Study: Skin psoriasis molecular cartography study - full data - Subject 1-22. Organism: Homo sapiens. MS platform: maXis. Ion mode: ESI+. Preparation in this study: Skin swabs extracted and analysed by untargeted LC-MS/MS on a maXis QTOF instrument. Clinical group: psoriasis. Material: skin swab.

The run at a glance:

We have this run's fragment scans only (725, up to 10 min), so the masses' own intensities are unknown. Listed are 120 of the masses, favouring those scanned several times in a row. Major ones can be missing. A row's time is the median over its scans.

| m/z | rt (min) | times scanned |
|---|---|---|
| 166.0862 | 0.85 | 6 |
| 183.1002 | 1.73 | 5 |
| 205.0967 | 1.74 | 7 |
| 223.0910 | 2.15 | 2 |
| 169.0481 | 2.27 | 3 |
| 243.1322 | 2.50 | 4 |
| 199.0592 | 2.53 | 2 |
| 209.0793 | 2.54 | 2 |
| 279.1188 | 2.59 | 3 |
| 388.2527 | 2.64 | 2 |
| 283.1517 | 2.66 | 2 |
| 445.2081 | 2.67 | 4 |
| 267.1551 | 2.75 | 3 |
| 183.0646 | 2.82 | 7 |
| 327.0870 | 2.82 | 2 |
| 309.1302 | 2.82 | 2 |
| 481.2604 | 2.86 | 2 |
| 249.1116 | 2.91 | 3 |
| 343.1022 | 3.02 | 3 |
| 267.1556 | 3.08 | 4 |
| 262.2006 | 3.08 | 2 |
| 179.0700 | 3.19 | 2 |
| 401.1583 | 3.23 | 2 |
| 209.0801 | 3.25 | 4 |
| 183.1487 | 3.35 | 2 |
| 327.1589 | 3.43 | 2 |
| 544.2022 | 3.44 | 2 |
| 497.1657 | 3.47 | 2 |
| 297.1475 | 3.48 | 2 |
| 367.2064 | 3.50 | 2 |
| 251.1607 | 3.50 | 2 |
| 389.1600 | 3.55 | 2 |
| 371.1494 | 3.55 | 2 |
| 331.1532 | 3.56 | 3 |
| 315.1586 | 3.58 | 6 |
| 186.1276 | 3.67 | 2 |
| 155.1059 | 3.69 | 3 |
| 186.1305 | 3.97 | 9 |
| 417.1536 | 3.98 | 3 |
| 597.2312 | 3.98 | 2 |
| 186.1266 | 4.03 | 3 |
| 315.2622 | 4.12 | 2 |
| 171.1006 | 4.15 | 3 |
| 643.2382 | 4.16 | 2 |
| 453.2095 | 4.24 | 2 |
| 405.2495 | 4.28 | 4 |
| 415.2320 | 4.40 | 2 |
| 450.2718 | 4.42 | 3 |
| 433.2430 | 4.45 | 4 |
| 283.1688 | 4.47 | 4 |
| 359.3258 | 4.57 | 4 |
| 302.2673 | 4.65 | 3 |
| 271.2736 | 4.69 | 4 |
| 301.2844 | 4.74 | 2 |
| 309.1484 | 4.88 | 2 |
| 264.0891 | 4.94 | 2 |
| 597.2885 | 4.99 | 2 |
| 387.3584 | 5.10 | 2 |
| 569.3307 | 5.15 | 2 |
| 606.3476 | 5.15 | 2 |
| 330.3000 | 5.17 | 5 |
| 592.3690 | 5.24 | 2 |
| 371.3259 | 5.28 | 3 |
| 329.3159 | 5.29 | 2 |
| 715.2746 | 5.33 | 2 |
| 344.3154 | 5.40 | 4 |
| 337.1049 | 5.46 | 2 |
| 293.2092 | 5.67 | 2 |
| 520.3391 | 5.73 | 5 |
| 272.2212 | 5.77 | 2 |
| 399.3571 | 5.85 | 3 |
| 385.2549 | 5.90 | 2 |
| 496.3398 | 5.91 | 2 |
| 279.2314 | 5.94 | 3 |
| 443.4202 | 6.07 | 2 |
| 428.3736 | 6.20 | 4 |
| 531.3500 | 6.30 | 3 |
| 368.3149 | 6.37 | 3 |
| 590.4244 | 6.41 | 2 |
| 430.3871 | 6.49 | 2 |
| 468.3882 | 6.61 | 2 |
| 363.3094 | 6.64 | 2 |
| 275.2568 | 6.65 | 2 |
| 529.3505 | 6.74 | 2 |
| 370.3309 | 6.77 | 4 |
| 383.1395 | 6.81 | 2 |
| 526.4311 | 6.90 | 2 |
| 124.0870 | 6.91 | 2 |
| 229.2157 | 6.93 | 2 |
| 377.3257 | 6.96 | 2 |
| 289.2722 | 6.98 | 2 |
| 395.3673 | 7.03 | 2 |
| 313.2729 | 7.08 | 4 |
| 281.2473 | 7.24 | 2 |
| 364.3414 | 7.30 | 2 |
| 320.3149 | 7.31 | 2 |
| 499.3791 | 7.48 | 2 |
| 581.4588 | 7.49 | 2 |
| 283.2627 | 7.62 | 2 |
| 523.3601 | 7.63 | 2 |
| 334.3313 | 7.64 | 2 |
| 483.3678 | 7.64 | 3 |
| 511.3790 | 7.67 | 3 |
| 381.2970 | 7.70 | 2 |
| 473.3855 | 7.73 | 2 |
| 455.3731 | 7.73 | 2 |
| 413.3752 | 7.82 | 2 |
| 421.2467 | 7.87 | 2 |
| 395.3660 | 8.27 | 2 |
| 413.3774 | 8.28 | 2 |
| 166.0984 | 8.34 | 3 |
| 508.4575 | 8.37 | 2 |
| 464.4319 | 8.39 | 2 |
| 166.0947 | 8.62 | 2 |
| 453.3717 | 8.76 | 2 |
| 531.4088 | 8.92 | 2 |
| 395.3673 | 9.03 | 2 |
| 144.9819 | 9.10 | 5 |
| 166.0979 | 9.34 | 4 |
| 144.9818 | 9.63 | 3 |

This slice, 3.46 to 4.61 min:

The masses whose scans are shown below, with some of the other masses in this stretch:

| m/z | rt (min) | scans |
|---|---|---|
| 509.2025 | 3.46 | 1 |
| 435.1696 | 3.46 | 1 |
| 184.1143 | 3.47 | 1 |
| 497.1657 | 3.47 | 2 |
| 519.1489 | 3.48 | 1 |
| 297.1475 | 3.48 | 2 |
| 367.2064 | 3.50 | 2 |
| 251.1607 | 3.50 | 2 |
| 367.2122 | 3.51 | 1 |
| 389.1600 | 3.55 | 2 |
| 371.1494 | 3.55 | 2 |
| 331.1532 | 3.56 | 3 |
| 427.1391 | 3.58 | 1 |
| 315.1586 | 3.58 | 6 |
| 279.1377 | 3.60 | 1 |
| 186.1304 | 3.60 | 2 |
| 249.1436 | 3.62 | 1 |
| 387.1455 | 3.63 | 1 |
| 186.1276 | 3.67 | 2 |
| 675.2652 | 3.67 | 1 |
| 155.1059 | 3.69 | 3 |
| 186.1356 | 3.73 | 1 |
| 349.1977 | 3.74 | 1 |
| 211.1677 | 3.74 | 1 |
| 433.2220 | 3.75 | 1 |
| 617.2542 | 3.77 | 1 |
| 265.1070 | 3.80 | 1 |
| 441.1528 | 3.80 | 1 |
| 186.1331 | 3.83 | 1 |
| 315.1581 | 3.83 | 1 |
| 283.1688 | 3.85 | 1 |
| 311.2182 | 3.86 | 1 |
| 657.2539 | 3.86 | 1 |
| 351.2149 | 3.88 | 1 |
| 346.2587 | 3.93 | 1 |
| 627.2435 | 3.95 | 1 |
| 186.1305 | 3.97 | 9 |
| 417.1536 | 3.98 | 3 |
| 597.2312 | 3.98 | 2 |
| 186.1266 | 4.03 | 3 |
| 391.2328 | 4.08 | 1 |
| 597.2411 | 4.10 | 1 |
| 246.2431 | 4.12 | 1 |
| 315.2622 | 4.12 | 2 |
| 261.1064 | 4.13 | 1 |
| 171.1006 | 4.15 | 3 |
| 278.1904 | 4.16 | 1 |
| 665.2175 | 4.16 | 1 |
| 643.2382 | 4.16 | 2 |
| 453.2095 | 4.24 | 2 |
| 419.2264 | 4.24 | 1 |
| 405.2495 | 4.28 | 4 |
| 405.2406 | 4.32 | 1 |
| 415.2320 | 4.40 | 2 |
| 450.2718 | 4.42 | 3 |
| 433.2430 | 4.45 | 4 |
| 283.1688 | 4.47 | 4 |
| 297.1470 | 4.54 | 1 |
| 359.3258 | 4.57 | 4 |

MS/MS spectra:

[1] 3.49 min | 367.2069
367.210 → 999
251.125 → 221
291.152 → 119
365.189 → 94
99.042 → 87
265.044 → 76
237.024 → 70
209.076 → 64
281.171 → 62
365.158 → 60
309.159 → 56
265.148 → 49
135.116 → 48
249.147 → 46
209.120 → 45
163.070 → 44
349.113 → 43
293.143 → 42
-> Ion formula probably C18H32NaO6+. This scan alone may not settle the call.

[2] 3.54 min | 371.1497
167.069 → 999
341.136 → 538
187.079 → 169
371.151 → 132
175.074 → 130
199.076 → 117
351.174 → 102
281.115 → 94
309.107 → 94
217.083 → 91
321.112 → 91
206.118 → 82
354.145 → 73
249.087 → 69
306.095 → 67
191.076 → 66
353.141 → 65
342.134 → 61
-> Ion formula probably C21H23O6+. Estimated probability 0.82.
Peaks: 371.151 C21H23O6+ (precursor) | 341.136 C20H21O5+ | 321.112 C20H17O4+ | 281.115 C18H17O3+ | 199.076 C13H11O2+ | 175.074 C11H11O2+ | 167.069 C9H11O3+

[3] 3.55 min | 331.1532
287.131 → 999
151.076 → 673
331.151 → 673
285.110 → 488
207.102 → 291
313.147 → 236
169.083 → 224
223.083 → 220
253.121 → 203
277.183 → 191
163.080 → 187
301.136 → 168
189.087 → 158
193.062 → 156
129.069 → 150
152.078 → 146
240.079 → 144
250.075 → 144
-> C19H23O5+; most likely C19H22O5 as [M+H]+. No structure assigned. Much of the strong signal is not assigned to this ion.

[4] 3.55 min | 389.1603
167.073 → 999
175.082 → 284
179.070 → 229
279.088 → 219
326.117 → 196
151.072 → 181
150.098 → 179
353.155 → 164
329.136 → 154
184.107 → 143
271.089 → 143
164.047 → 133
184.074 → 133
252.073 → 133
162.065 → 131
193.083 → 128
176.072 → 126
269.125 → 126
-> The ion is C21H25O7+. This scan alone may not settle the call. Much of the strong signal is not assigned to this ion.

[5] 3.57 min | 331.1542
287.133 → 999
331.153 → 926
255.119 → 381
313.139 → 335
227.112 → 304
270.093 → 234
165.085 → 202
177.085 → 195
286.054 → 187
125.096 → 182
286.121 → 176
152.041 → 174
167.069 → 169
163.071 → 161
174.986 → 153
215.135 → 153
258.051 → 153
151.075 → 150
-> The ion is C19H23O5+. This scan alone may not settle the call. Much of the strong signal is not assigned to this ion.

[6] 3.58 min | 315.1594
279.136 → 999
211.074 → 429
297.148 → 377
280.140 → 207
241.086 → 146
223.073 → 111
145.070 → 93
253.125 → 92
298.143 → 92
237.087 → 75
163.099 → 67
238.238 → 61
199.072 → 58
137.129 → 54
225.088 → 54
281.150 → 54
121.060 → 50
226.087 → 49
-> C19H23O4+; most likely C19H22O4 as [M+H]+. No structure assigned. This scan alone may not settle the call. Estimated probability 0.77.
Peaks: 297.148 C19H21O3+ | 279.136 C19H19O2+ | 241.086 C15H13O3+ | 211.074 C14H11O2+

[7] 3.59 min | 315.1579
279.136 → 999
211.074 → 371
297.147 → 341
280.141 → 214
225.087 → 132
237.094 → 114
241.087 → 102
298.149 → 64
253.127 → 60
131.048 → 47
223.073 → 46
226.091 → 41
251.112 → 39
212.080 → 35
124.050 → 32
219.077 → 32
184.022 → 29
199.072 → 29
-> C19H23O4+; most likely C19H22O4 as [M+H]+. No structure assigned. This scan alone may not settle the call. Estimated probability 0.77.
Peaks: 297.147 C19H21O3+ | 279.136 C19H19O2+ | 241.087 C15H13O3+ | 211.074 C14H11O2+ | 131.048 C9H7O+

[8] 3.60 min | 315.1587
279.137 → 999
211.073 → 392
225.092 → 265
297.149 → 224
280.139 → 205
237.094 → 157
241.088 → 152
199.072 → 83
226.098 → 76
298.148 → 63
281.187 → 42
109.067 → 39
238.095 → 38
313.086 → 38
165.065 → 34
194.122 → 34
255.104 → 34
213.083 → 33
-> C19H23O4+; most likely C19H22O4 as [M+H]+. No structure assigned. This scan alone may not settle the call. Estimated probability 0.77.
Peaks: 297.149 C19H21O3+ | 279.137 C19H19O2+ | 225.092 C15H13O2+

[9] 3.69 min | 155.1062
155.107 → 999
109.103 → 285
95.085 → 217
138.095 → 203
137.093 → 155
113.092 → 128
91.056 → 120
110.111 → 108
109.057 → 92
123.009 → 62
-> The ion is C9H15O2+.

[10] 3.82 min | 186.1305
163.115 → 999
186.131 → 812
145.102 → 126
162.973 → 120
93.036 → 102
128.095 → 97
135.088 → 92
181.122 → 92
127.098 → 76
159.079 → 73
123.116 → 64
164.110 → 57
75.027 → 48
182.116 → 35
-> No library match. No confident formula. By mass alone: 123.116 C9H15+.

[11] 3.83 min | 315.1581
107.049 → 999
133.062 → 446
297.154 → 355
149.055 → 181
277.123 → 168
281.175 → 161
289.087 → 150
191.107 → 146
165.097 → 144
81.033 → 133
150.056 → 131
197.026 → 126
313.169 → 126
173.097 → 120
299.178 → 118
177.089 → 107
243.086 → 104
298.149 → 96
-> C19H23O4+; most likely C19H22O4 as [M+H]+. No structure assigned. Much of the strong signal is not assigned to this ion.

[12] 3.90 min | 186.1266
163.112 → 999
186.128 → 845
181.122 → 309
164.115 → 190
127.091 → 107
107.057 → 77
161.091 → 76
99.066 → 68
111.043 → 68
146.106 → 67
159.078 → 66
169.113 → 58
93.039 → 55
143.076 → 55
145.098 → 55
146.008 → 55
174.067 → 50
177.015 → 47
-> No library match. No confident formula.

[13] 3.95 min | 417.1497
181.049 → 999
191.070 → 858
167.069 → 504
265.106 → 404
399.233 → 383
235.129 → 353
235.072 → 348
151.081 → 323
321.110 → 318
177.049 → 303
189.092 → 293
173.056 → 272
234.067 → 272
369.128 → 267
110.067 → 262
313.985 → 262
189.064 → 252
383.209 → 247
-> Ion formula probably C20H26NaO8+. This scan alone may not settle the call. Estimated probability 0.73.
Peaks: 369.128 C19H22NaO6+ | 235.129 C12H20NaO3+ | 235.072 C14H12NaO2+ | 191.070 C11H11O3+ | 189.092 C12H13O2+ | 181.049 C9H9O4+ | 167.069 C9H11O3+

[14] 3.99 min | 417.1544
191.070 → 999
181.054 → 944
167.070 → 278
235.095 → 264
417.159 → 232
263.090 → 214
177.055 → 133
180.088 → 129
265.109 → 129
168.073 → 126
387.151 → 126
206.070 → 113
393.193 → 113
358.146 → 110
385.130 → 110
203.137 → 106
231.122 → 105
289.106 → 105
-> Ion formula probably C22H25O8+. Possibly formed in the source. Estimated probability 0.68.
Peaks: 417.159 C22H25O8+ (precursor) | 385.130 C21H21O7+ | 289.106 C16H17O5+ | 263.090 C14H15O5+ | 235.095 C13H15O4+ | 231.122 C11H19O5+ | 191.070 C11H11O3+ | 177.055 C10H9O3+ | 167.070 C9H11O3+

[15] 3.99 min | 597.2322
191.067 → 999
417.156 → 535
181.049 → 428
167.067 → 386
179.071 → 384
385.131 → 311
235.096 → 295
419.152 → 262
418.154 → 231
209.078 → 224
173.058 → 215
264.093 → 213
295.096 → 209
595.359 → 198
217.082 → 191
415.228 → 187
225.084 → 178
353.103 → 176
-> Ion formula probably C32H37O11+.

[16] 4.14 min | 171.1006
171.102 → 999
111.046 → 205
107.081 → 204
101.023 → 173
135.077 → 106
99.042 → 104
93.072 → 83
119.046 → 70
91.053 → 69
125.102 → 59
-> The ion is C9H15O3+. This scan alone may not settle the call.

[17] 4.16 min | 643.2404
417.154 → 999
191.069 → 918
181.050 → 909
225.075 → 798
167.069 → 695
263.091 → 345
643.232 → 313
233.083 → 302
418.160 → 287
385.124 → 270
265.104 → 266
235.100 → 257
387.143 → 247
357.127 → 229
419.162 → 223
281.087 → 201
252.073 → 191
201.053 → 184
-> C33H39O13+; most likely C33H38O13 as [M+H]+. No structure assigned. Estimated probability 0.75. Likely class: Furanoid lignans.
Peaks: 643.232 C33H39O13+ (precursor) | 418.160 C22H26O8+• | 417.154 C22H25O8+ | 387.143 C21H23O7+ | 281.087 C10H17O9+ | 263.091 C14H15O5+ | 225.075 C11H13O5+ | 201.053 C12H9O3+ | 191.069 C11H11O3+ | 181.050 C9H9O4+ | 167.069 C9H11O3+

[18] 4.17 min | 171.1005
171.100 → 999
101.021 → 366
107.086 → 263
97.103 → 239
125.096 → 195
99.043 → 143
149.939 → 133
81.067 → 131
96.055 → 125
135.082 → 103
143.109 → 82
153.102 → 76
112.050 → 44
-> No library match. No confident formula. Losses from the precursor: CH2O2 to 125.096. By mass alone: 107.086 C8H11+.

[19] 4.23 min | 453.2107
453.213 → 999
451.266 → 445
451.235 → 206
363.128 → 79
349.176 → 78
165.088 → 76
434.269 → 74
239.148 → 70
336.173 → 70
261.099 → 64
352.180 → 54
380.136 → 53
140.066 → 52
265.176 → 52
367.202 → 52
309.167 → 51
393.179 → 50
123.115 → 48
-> Ion formula probably C21H34NaO9+. Another ion of the same compound would help confirm this.

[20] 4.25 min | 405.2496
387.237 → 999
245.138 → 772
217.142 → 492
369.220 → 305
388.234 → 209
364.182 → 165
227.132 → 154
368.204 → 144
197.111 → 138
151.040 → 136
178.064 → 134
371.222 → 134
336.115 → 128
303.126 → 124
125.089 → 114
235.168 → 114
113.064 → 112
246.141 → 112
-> The ion is C20H37O8+. This scan alone may not settle the call.

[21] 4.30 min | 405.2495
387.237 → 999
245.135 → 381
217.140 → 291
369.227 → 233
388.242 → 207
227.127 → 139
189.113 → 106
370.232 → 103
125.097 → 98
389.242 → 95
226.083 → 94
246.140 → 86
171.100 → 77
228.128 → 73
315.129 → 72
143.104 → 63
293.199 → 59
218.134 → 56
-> Ion formula probably C20H37O8+. Another ion of the same compound would help confirm this. Estimated probability 0.64.
Peaks: 387.237 C20H35O7+ | 369.227 C20H33O6+ | 227.127 C12H19O4+ | 189.113 C9H17O4+ | 171.100 C9H15O3+ | 125.097 C8H13O+

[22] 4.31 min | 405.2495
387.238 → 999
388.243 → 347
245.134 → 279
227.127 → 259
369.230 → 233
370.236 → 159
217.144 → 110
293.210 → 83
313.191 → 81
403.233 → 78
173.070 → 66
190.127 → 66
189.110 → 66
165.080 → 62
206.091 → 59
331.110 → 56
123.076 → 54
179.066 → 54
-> Ion formula probably C20H37O8+. Another ion of the same compound would help confirm this. Estimated probability 0.66.
Peaks: 387.238 C20H35O7+ | 370.236 C20H34O6+• | 293.210 C18H29O3+ | 227.127 C12H19O4+ | 217.144 C11H21O4+

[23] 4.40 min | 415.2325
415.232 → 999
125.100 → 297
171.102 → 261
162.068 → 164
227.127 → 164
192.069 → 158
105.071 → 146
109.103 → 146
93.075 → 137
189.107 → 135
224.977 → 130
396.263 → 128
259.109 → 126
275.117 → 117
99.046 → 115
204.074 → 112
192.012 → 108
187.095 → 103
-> The ion is C21H35O8+. This scan alone may not settle the call.

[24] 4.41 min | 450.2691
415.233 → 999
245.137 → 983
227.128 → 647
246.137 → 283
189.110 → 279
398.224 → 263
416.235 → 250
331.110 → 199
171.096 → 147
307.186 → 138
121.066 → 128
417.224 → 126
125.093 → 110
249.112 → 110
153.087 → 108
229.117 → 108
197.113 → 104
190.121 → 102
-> Ion formula probably C21H40NO9+.
Peaks: 415.233 C21H35O8+ | 245.137 C12H21O5+ | 227.128 C12H19O4+ | 121.066 C8H9O+

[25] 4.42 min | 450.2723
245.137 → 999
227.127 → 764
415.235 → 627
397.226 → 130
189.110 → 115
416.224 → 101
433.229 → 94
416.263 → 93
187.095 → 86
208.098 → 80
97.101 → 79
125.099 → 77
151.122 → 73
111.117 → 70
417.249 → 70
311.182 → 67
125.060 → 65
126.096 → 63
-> Ion formula probably C21H40NO9+.
Peaks: 415.235 C21H35O8+ | 245.137 C12H21O5+ | 227.127 C12H19O4+ | 208.098 C11H14NO3+ | 125.060 C7H9O2+ | 111.117 C8H15+ | 97.101 C7H13+

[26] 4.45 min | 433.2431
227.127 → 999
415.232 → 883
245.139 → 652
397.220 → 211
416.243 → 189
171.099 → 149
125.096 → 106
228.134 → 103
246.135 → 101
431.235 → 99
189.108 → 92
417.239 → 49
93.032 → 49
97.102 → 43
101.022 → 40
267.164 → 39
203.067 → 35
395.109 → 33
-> Ion formula probably C21H37O9+.
Peaks: 416.243 C21H36O8+• | 415.232 C21H35O8+ | 397.220 C21H33O7+ | 245.139 C12H21O5+ | 227.127 C12H19O4+ | 125.096 C8H13O+ | 97.102 C7H13+ | 93.032 C6H5O+

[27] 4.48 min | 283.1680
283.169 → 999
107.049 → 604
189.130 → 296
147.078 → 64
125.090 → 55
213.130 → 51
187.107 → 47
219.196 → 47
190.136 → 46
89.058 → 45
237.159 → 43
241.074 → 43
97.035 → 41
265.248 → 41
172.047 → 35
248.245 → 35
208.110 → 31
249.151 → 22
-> C19H23O2+; most likely C19H22O2 as [M+H]+. No structure assigned. This scan alone may not settle the call. Estimated probability 0.76.
Peaks: 283.169 C19H23O2+ (precursor) | 107.049 C7H7O+

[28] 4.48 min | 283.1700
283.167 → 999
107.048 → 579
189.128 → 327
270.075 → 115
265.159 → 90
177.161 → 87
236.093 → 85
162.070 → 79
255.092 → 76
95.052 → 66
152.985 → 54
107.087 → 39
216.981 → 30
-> Ion formula probably C19H23O2+. Estimated probability 0.79.
Peaks: 283.167 C19H23O2+ (precursor) | 265.159 C19H21O+ | 189.128 C13H17O+ | 107.048 C7H7O+

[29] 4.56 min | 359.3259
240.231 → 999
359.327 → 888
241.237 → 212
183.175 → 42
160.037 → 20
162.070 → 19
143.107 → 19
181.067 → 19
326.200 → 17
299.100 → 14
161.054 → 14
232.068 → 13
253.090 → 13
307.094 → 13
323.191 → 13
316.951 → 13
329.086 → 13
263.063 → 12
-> Likely CCCCCCCCCCCC(=O)NCCC[N+](C)(C)CC(O)CO or a close isomer (C20H43N2O3, [M]+). This scan alone may not settle the call. Estimated probability 0.71.
Peaks: 359.327 C20H43N2O3+ (precursor) | 240.231 C15H30NO+ | 183.175 C12H23O+

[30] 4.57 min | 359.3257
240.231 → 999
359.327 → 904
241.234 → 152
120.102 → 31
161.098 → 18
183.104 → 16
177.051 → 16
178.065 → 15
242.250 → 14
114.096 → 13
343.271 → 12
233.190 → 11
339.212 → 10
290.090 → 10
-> Likely CCCCCCCCCCCC(=O)NCCC[N+](C)(C)CC(O)CO or a close isomer (C20H43N2O3, [M]+). Estimated probability 0.74. Likely class: Fatty Acyls.
Peaks: 359.327 C20H43N2O3+ (precursor) | 240.231 C15H30NO+

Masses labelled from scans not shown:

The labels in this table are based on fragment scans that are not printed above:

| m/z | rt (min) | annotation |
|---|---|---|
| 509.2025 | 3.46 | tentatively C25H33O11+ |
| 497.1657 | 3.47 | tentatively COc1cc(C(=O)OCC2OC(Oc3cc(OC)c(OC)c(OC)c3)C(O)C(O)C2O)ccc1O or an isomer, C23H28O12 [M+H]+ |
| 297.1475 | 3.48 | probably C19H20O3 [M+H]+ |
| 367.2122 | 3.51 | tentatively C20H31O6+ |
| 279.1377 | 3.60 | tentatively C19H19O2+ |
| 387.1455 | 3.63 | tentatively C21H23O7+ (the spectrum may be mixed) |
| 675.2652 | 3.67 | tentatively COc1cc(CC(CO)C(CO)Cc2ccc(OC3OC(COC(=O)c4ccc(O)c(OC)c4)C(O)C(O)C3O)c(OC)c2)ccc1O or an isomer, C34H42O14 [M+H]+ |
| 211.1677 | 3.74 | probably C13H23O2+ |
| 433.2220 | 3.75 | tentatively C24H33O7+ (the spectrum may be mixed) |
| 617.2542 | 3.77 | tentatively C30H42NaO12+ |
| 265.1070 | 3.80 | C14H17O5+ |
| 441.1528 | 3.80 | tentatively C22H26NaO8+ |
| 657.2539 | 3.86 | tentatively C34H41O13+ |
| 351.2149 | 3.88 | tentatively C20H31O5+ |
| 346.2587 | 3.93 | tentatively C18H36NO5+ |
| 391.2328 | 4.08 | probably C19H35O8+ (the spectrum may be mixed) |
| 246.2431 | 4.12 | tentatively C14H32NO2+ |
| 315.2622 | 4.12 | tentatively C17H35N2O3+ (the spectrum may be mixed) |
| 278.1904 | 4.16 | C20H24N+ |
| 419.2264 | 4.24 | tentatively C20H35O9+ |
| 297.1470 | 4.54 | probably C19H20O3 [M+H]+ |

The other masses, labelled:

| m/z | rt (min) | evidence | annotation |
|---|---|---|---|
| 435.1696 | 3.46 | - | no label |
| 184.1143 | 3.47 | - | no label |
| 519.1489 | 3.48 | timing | probably [M+Na]+ of the molecule that gives 497.1657 (C23H28O12) |
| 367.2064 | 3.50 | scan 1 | tentatively C18H32NaO6+ |
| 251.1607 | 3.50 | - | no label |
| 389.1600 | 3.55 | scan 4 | probably C21H25O7+ (the spectrum may be mixed) |
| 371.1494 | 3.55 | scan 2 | tentatively C21H23O6+ |
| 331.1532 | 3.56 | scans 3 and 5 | probably C19H22O5 [M+H]+ (the spectrum may be mixed) |
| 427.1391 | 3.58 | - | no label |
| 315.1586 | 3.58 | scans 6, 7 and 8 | probably C19H22O4 [M+H]+ |
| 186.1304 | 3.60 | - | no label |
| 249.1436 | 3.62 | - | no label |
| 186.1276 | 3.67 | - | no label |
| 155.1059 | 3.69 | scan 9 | probably C9H15O2+ |
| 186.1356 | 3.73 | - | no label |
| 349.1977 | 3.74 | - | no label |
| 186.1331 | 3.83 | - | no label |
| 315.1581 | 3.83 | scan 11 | probably C19H22O4 [M+H]+ (the spectrum may be mixed) |
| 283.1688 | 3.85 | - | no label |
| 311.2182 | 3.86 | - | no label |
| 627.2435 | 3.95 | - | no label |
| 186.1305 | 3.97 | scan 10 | no label |
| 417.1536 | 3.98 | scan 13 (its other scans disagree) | tentatively C20H26NaO8+ |
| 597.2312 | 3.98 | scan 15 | tentatively C32H37O11+ |
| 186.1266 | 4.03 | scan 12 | no label |
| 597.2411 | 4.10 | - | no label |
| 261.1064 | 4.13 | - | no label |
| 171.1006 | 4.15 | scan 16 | probably C9H15O3+ |
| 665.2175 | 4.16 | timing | probably [M+Na]+ of the molecule that gives 643.2382 (C33H38O13) |
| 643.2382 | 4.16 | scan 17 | probably C33H38O13 [M+H]+ |
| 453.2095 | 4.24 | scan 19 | tentatively C21H34NaO9+ |
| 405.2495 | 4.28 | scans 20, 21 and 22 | probably C20H37O8+ |
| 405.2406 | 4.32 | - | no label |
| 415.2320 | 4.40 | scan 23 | probably C21H35O8+ |
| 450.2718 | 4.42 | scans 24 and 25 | tentatively C21H40NO9+ |
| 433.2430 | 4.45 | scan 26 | tentatively C21H37O9+ |
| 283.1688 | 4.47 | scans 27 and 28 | probably C19H22O2 [M+H]+ |
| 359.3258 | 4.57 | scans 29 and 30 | likely CCCCCCCCCCCC(=O)NCCC[N+](C)(C)CC(O)CO or an isomer, C20H43N2O3 [M]+, usually a lab contaminant |

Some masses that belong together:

- At 3.47 min, 2 masses probably come from one molecule, tentatively COc1cc(C(=O)OCC2OC(Oc3cc(OC)c(OC)c(OC)c3)C(O)C(O)C2O)ccc1O or an isomer (C23H28O12): 497.1657 [M+H]+ and 519.1489 [M+Na]+.
- At 4.16 min, 2 masses probably come from one molecule, C33H38O13: 643.2382 [M+H]+ and 665.2175 [M+Na]+.